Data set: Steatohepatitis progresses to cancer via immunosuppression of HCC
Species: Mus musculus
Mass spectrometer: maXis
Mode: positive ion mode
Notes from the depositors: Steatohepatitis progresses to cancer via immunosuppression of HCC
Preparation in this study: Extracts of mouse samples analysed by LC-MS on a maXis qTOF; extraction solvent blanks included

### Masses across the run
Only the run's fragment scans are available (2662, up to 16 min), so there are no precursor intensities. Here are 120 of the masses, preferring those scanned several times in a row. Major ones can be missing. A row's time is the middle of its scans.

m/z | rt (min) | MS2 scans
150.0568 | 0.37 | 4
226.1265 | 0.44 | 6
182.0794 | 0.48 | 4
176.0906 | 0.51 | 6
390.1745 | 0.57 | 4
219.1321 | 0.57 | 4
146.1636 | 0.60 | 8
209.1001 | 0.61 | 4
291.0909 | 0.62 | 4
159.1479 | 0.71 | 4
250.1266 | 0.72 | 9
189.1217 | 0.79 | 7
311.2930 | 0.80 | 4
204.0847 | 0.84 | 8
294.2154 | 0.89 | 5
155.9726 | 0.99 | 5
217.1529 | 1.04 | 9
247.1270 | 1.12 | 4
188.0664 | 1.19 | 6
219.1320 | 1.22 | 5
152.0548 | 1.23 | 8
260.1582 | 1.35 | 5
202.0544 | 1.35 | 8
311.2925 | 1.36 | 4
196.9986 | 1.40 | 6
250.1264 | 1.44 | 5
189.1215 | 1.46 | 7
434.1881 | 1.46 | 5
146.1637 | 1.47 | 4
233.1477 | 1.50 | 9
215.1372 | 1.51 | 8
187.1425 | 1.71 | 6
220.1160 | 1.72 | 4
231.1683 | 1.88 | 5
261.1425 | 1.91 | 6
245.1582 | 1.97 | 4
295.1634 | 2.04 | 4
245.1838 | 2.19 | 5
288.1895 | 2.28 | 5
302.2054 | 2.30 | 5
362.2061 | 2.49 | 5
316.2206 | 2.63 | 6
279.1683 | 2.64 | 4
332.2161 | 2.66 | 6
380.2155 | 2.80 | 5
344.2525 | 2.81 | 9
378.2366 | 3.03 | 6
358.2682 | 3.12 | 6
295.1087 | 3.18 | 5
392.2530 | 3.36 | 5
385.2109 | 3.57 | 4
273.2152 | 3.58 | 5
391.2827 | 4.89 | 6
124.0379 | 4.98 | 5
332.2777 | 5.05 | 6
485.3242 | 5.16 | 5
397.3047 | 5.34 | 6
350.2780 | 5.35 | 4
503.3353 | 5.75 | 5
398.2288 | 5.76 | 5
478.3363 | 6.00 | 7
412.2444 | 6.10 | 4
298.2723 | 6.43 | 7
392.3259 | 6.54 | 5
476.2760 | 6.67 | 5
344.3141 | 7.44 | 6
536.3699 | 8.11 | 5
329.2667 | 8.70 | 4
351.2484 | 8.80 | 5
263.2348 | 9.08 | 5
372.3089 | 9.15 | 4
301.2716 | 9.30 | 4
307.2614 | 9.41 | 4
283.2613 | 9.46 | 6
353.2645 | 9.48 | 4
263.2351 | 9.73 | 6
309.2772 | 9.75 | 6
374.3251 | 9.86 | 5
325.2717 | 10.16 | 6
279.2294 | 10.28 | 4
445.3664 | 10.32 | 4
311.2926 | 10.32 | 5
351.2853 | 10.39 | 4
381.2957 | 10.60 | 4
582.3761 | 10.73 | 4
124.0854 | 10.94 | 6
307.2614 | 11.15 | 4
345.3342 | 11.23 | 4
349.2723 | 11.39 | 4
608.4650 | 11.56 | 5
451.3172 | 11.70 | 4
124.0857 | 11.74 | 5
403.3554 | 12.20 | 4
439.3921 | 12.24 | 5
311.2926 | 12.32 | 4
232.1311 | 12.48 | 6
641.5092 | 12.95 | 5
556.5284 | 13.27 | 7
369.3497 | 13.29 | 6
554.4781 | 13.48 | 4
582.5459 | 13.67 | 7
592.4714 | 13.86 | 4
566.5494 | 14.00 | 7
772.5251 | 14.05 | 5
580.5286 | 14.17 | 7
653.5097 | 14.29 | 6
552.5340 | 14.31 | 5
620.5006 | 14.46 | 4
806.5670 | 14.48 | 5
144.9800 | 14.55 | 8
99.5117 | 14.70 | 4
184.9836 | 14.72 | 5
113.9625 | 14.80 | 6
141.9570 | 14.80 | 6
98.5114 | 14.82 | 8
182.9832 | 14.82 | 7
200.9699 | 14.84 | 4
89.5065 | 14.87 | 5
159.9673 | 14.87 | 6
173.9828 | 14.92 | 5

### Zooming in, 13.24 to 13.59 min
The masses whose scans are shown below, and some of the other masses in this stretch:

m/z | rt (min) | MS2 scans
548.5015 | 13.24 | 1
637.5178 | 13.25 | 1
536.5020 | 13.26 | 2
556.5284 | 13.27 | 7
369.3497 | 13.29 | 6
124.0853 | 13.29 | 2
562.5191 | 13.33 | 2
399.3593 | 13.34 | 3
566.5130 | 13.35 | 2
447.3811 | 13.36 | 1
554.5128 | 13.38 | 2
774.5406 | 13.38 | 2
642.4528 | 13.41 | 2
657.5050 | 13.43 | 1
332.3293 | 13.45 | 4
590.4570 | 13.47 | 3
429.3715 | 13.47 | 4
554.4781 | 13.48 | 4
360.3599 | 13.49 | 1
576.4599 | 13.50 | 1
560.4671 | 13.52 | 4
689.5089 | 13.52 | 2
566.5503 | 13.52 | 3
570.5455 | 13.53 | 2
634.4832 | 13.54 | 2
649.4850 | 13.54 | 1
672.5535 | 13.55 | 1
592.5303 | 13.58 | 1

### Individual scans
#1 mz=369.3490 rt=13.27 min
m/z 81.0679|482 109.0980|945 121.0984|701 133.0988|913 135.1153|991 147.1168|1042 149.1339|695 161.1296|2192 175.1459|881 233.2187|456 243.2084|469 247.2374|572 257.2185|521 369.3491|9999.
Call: Composition C27H45+; not identified further. Confidence 0.97.
Peaks: 369.3491 = precursor; 247.2374 = C18H31+ (C9H14 lost); 243.2084 = C18H27+ (C9H18 lost); 175.1459 = C13H19+ (C14H26 lost); 161.1296 = C12H17+; 147.1168 = C11H15+; 135.1153 = C10H15+; 133.0988 = C10H13+; 121.0984 = C9H13+; 81.0679 = C6H9+

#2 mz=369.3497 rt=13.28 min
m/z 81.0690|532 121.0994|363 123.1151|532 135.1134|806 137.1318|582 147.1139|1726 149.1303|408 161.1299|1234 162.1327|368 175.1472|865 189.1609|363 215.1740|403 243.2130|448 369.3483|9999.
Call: Composition C27H45+; not identified further. Confidence 1.00.
Peaks: 369.3483 = precursor; 189.1609 = C14H21+ (C13H24 lost); 175.1472 = C13H19+ (C14H26 lost); 161.1299 = C12H17+; 149.1303 = C11H17+; 147.1139 = C11H15+; 137.1318 = C10H17+; 123.1151 = C9H15+; 121.0994 = C9H13+; 81.0690 = C6H9+

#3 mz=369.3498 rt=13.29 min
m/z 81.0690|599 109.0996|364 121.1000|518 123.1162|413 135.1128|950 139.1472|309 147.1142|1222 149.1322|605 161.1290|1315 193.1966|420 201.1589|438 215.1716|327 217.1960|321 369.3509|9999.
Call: Ion formula probably C27H45+.

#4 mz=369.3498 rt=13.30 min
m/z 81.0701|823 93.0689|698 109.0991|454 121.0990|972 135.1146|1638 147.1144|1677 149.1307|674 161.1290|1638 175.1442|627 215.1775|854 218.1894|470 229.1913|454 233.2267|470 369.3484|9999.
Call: [M+H-H2O]+ of C27H46O; probably Cholesterol, CC(C)CCCC(C)C1CCC2C3CC=C4CC(O)CCC4(C)C3CCC12C or a near isomer. Confidence 0.81. Likely class: Steroids and steroid derivatives.
Peaks: 369.3484 = precursor; 233.2267 = C17H29+ (C10H16 lost); 229.1913 = C17H25+ (C10H20 lost); 215.1775 = C16H23+ (C11H22 lost); 149.1307 = C11H17+; 147.1144 = C11H15+; 135.1146 = C10H15+; 121.0990 = C9H13+; 109.0991 = C8H13+; 93.0689 = C7H9+; 81.0701 = C6H9+
Candidates, with the chance of each: Cholesterol, CC(C)CCCC(C)C1CCC2C3CC=C4CC(O)CCC4(C)C3CCC12C as [M+H-H2O]+: 25%; 5-beta-cholestan-3-beta,6-beta-diol, CC(C)CCCC(C)C1CCC2C3CC(O)C4CC(O)CCC4(C)C3CCC12C as [M+H-2H2O]+: 14%; CCCCCCC(C)C1CCC2C3CC=C4CC(O)CCC4(C)C3CCC12C as [M+H-H2O]+: 9%; CC(C)C(C)CCCC1CCC2C3CC=C4CC(O)CCC4(C)C3CCC12C as [M+H-H2O]+: 5%; something else: 47%

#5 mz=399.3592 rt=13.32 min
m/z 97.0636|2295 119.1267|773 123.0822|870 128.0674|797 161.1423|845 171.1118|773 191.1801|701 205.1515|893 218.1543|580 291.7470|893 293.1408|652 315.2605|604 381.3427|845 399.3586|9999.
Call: Composition C28H47O+; not identified further. This scan alone may not settle the call.

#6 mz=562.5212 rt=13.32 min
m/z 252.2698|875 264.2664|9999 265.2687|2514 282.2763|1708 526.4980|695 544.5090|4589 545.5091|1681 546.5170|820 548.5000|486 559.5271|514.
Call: Likely formula C36H67NO3 ([M+H]+, ion C36H68NO3+). Confidence 0.97.
Peaks: 548.5000 = C35H66NO3+ (CH2 lost); 544.5090 = C36H66NO2+ (H2O lost); 526.4980 = C36H64NO+ (2 H2O lost); 282.2763 = C18H36NO+; 264.2664 = C18H34N+

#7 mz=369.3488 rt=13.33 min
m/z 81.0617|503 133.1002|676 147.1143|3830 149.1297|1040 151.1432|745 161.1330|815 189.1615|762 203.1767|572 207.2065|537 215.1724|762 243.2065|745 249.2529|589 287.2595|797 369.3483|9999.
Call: Ion formula probably C27H45+.

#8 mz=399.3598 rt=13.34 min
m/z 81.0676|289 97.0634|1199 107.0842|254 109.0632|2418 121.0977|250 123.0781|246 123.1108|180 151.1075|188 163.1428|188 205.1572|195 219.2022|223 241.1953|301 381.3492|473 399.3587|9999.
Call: Likely formula C28H46O ([M+H]+, ion C28H47O+). Confidence 0.87. Likely class: Steroids and steroid derivatives.
Peaks: 399.3587 = precursor; 381.3492 = C28H45+ (H2O lost); 241.1953 = C18H25+ (C10H22O lost); 205.1572 = C14H21O+ (C14H26 lost); 123.0781 = C8H11O+; 109.0632 = C7H9O+; 107.0842 = C8H11+; 97.0634 = C6H9O+; 81.0676 = C6H9+
Candidates for C28H46O [M+H]+, with the chance of each: CCC(C)CCCC(C)C1CCC2C3CCC4=CC(=O)CCC4(C)C3CCC12C: 31%; campest-4-en-3-one, CC(C)C(C)CCC(C)C1CCC2C3CCC4=CC(=O)CCC4(C)C3CCC12C: 13%; CCC(CCCC(C)C)C1CCC2C3CCC4=CC(=O)CCC4(C)C3CCC12C: 7%; CC(C)CCCC(C)C1CCC2C3C(C)CC4=CC(=O)CCC4(C)C3CCC12C: 6%; CCC(CCCC1CCC2C3CCC4=CC(=O)CCC4(C)C3CCC12C)C(C)C: 3%; something else: 40%

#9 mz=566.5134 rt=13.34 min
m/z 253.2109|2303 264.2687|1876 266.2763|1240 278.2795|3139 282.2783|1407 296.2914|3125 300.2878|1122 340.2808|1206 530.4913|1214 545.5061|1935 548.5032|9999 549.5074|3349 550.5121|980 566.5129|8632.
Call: A weak lead: Cer 35:2;O3, C35H67NO4, [M+H]+. Confidence 0.89.
Peaks: 566.5129 = precursor; 548.5032 = C35H66NO3+ (H2O lost); 530.4913 = C35H64NO2+ (2 H2O lost); 340.2808 = C20H38NO3+; 300.2878 = C18H38NO2+; 296.2914 = C19H38NO+; 282.2783 = C18H36NO+; 278.2795 = C19H36N+; 264.2687 = C18H34N+

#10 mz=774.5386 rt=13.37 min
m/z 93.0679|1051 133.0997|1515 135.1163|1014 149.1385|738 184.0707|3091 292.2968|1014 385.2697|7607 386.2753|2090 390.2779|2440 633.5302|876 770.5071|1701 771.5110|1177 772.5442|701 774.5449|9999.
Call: Composition C45H77NO7P+; not identified further. Confidence 0.97. Likely class: Glycerophospholipids.
Peaks: 774.5449 = precursor; 633.5302 = C40H74O3P+ (C5H3NO4 lost); 292.2968 = C20H38N+; 184.0707 = C5H15NO4P+; 135.1163 = C10H15+; 133.0997 = C10H13+; 93.0679 = C7H9+

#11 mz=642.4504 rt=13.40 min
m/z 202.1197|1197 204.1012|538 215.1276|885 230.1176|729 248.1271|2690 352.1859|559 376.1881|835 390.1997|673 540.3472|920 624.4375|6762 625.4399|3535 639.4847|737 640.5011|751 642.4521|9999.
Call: Mass differences fit H2O to 624.4375. Candidate ion formulas, none certain: C42H60NO4+ 0.49. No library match.

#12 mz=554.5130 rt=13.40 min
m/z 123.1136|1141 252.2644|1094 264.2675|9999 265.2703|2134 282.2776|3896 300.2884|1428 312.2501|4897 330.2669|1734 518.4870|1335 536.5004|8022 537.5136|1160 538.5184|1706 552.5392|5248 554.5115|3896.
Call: Likely formula C34H67NO4 ([M+H]+, ion C34H68NO4+). Confidence 0.84. Likely class: Sphingolipids.
Peaks: 554.5115 = precursor; 536.5004 = C34H66NO3+ (H2O lost); 518.4870 = C34H64NO2+ (2 H2O lost); 312.2501 = C18H34NO3+; 300.2884 = C18H38NO2+; 282.2776 = C18H36NO+; 264.2675 = C18H34N+; 252.2644 = C17H34N+

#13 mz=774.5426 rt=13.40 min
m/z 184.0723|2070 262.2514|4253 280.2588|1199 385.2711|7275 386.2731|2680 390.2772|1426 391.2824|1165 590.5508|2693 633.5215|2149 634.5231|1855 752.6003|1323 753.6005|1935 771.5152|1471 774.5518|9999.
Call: Mass differences fit C2H8NO4P to 633.5215. No formula scored well. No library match.

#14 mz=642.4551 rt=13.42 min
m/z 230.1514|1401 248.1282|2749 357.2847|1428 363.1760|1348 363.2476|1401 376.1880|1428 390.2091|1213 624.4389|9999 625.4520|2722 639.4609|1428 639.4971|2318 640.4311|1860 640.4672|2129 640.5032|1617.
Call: Mass differences fit H2O to 624.4389. Candidate ion formulas, none certain: C35H64NO9+ 0.19. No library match.

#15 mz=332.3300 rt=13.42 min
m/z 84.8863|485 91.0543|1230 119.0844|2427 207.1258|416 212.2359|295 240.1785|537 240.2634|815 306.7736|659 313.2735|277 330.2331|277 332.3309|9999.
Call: [M]+ of C23H42N; a weak lead is Benzyl-dimethyl-tetradecylammonium, CCCCCCCCCCCCCC[N+](C)(C)Cc1ccccc1 or something close to it. Confidence 0.57. Likely class: Benzene and substituted derivatives. This scan alone may not settle the call.
Peaks: 332.3309 = precursor; 212.2359 = C14H30N+ (C9H12 lost); 119.0844 = C9H11+; 91.0543 = C7H7+

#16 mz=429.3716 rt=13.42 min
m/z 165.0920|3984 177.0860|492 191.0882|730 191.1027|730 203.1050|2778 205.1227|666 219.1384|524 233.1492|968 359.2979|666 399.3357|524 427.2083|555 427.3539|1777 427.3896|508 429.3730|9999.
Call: Ion formula probably C29H49O2+.

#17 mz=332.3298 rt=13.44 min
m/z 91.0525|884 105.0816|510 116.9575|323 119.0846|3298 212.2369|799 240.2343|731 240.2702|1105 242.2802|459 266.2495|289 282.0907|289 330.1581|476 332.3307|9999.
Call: [M]+ of C23H42N; a weak lead is Benzyl-dimethyl-tetradecylammonium, CCCCCCCCCCCCCC[N+](C)(C)Cc1ccccc1 or something close to it. Confidence 0.57. Likely class: Benzene and substituted derivatives. This scan alone may not settle the call.
Peaks: 332.3307 = precursor; 242.2802 = C16H36N+ (C7H6 lost); 212.2369 = C14H30N+ (C9H12 lost); 119.0846 = C9H11+; 91.0525 = C7H7+

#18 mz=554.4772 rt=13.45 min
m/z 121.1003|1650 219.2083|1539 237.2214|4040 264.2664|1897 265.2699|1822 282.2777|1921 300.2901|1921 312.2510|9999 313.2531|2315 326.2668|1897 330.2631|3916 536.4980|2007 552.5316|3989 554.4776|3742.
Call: [M+H]+ of C33H63NO5; a weak lead is CC(C)CCCCCCCCCCCC(=O)OC(CCCCCCCCCCC(C)C)CC(=O)NCC(=O)O or something close to it. Confidence 0.52. Likely class: Carboxylic acids and derivatives.
Peaks: 554.4776 = precursor; 330.2631 = C18H36NO4+; 326.2668 = C19H36NO3+; 312.2510 = C18H34NO3+; 300.2901 = C18H38NO2+; 282.2777 = C18H36NO+; 264.2664 = C18H34N+; 237.2214 = C16H29O+; 219.2083 = C16H27+; 121.1003 = C9H13+
Candidates for C33H63NO5 [M+H]+, with the chance of each: CC(C)CCCCCCCCCCCC(=O)OC(CCCCCCCCCCC(C)C)CC(=O)NCC(=O)O: 14%; Topostin B-553, CCCCCCCCCCCCCC(CC(=O)NCC(=O)O)OC(=O)CCCCCCCCCCCC(C)C: 10%; something else: 76%

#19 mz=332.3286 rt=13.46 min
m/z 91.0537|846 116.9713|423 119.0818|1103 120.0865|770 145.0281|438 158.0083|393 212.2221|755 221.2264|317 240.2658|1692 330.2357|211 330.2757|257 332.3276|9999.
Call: [M]+ of C23H42N; a weak lead is Benzyl-dimethyl-tetradecylammonium, CCCCCCCCCCCCCC[N+](C)(C)Cc1ccccc1 or something close to it.

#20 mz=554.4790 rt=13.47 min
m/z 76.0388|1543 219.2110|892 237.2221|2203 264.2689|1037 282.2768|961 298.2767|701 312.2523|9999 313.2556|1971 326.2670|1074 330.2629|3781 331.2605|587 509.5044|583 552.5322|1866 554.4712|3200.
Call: Likely formula C33H63NO5 ([M+H]+, ion C33H64NO5+). Confidence 0.95. Likely class: Carboxylic acids and derivatives.
Peaks: 554.4712 = precursor; 330.2629 = C18H36NO4+; 326.2670 = C19H36NO3+; 312.2523 = C18H34NO3+; 282.2768 = C18H36NO+; 264.2689 = C18H34N+; 219.2110 = C16H27+; 76.0388 = C2H6NO2+
Candidates for C33H63NO5 [M+H]+, with the chance of each: Topostin B-553, CCCCCCCCCCCCCC(CC(=O)NCC(=O)O)OC(=O)CCCCCCCCCCCC(C)C: 17%; CC(C)CCCCCCCCCCCC(=O)OC(CCCCCCCCCCC(C)C)CC(=O)NCC(=O)O: 14%; something else: 69%

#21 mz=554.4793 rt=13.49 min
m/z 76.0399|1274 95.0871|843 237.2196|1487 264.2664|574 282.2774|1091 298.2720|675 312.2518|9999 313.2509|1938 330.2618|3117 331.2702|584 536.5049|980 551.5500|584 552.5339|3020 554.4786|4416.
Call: Likely formula C33H63NO5 ([M+H]+, ion C33H64NO5+). Confidence 0.94. Likely class: Carboxylic acids and derivatives.
Peaks: 554.4786 = precursor; 330.2618 = C18H36NO4+; 312.2518 = C18H34NO3+; 298.2720 = C18H36NO2+; 282.2774 = C18H36NO+; 264.2664 = C18H34N+; 237.2196 = C16H29O+; 76.0399 = C2H6NO2+
Candidates for C33H63NO5 [M+H]+, with the chance of each: Topostin B-553, CCCCCCCCCCCCCC(CC(=O)NCC(=O)O)OC(=O)CCCCCCCCCCCC(C)C: 17%; CC(C)CCCCCCCCCCCC(=O)OC(CCCCCCCCCCC(C)C)CC(=O)NCC(=O)O: 14%; something else: 69%

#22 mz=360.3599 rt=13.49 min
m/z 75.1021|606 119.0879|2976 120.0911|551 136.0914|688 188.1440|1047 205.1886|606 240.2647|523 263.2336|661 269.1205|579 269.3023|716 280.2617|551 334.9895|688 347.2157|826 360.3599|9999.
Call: Ion formula probably C25H46N+.

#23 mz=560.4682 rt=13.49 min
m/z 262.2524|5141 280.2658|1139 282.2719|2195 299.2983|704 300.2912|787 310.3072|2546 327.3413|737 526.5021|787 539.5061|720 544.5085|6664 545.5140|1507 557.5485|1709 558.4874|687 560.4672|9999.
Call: No formula scored well. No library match.

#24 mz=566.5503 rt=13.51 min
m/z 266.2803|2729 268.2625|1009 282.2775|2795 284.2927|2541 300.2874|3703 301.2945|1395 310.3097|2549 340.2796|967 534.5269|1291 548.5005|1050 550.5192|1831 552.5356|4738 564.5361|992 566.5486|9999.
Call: Ion formula probably C36H72NO3+. This scan alone may not settle the call. Confidence 0.66.
Peaks: 566.5486 = precursor; 552.5356 = C35H70NO3+ (CH2 lost); 550.5192 = C35H68NO3+ (CH4 lost); 340.2796 = C20H38NO3+; 310.3097 = C20H40NO+; 300.2874 = C18H38NO2+; 284.2927 = C18H38NO+; 282.2775 = C18H36NO+; 268.2625 = C17H34NO+; 266.2803 = C18H36N+

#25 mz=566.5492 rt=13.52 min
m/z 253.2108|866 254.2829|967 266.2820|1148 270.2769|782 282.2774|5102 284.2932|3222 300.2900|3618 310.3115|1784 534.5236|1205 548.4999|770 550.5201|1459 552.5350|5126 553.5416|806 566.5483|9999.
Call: Ion formula probably C36H72NO3+. Confidence 0.81.
Peaks: 552.5350 = C35H70NO3+ (CH2 lost); 550.5201 = C35H68NO3+ (CH4 lost); 534.5236 = C35H68NO2+ (CH4O lost); 300.2900 = C18H38NO2+; 284.2932 = C18H38NO+; 282.2774 = C18H36NO+; 270.2769 = C17H36NO+; 266.2820 = C18H36N+; 254.2829 = C17H36N+

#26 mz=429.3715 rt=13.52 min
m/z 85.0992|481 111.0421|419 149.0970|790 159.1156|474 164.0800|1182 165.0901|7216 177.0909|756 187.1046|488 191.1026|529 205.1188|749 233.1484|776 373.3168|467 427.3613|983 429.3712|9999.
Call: Composition C29H49O2+; not identified further. Confidence 0.97.
Peaks: 429.3712 = precursor; 205.1188 = C13H17O2+; 177.0909 = C11H13O2+; 165.0901 = C10H13O2+; 159.1156 = C12H15+; 111.0421 = C6H7O2+; 85.0992 = C6H13+

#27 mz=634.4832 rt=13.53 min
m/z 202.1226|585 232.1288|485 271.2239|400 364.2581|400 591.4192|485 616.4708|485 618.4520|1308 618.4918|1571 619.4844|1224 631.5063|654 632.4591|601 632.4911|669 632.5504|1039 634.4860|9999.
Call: Mass differences fit H2O to 616.4708. No formula scored well. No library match.

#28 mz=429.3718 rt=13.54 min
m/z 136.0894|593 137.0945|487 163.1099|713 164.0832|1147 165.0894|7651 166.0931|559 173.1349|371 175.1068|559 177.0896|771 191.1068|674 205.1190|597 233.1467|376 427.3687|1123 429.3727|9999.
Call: Composition C29H49O2+; not identified further. Confidence 0.97.
Peaks: 205.1190 = C13H17O2+; 191.1068 = C12H15O2+; 177.0896 = C11H13O2+; 165.0894 = C10H13O2+; 163.1099 = C11H15O+; 137.0945 = C9H13O+

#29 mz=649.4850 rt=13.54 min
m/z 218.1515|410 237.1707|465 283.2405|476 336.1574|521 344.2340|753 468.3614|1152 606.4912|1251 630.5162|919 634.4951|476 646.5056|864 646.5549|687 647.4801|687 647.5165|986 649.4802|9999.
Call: No formula scored well. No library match.

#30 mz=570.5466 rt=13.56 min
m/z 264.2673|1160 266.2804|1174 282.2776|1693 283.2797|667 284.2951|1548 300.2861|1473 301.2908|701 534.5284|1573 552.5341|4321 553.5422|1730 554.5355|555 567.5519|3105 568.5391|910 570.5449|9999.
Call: Ion formula probably C35H72NO4+. Confidence 0.58.
Peaks: 570.5449 = precursor; 552.5341 = C35H70NO3+ (H2O lost); 300.2861 = C18H38NO2+; 284.2951 = C18H38NO+; 282.2776 = C18H36NO+; 266.2804 = C18H36N+; 264.2673 = C18H34N+

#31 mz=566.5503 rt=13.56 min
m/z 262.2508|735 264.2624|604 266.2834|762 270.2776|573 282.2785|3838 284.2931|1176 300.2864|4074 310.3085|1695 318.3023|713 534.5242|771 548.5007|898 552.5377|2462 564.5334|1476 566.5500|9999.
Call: Ion formula probably C36H72NO3+. Confidence 0.59.
Peaks: 566.5500 = precursor; 534.5242 = C35H68NO2+ (CH4O lost); 310.3085 = C20H40NO+; 300.2864 = C18H38NO2+; 284.2931 = C18H38NO+; 282.2785 = C18H36NO+; 270.2776 = C17H36NO+; 266.2834 = C18H36N+; 262.2508 = C18H32N+
Candidates for C36H71NO3 [M+H]+, with the chance of each: CCCCCCCCCCCCCCCCCC(=O)NCCCCCCCCCCCCCCCCCC(=O)O: 20%; something else: 80%

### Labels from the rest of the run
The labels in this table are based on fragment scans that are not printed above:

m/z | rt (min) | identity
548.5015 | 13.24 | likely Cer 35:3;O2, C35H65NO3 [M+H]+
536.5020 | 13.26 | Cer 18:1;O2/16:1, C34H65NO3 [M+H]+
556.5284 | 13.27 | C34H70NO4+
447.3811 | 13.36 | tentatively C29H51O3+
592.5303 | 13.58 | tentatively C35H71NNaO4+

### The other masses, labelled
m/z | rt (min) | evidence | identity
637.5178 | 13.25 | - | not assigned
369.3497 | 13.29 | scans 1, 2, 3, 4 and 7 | likely Cholesterol or an isomer, C27H46O [M+H-H2O]+
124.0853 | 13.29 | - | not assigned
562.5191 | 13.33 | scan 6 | probably C36H67NO3 [M+H]+
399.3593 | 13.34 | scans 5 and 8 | probably C28H46O [M+H]+
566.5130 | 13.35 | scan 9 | tentatively Cer 35:2;O3, C35H67NO4 [M+H]+
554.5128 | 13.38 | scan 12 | probably C34H67NO4 [M+H]+
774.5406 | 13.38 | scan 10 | C45H77NO7P+
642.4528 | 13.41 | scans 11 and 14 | not assigned
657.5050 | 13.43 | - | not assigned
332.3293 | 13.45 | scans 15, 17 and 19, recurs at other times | tentatively Benzyl-dimethyl-tetradecylammonium or an isomer, C23H42N [M]+, usually a lab contaminant (perhaps background, or a peak's tail)
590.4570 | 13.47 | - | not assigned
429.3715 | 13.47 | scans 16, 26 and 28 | tentatively C29H49O2+
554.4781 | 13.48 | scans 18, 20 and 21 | tentatively CC(C)CCCCCCCCCCCC(=O)OC(CCCCCCCCCCC(C)C)CC(=O)NCC(=O)O or an isomer, C33H63NO5 [M+H]+
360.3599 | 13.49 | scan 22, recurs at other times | tentatively C25H46N+ (perhaps background, or a peak's tail)
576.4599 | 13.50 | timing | probably [M+Na]+ of the molecule that gives 554.4781 (C33H63NO5)
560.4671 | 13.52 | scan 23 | not assigned
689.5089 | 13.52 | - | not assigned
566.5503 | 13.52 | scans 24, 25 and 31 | tentatively C36H72NO3+
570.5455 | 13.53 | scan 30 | tentatively C35H72NO4+
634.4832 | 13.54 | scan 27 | not assigned
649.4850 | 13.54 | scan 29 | not assigned
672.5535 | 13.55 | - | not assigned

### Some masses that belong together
- At 13.48 min, 2 masses probably come from one molecule, tentatively CC(C)CCCCCCCCCCCC(=O)OC(CCCCCCCCCCC(C)C)CC(=O)NCC(=O)O or an isomer (C33H63NO5): 554.4781 [M+H]+ and 576.4599 [M+Na]+.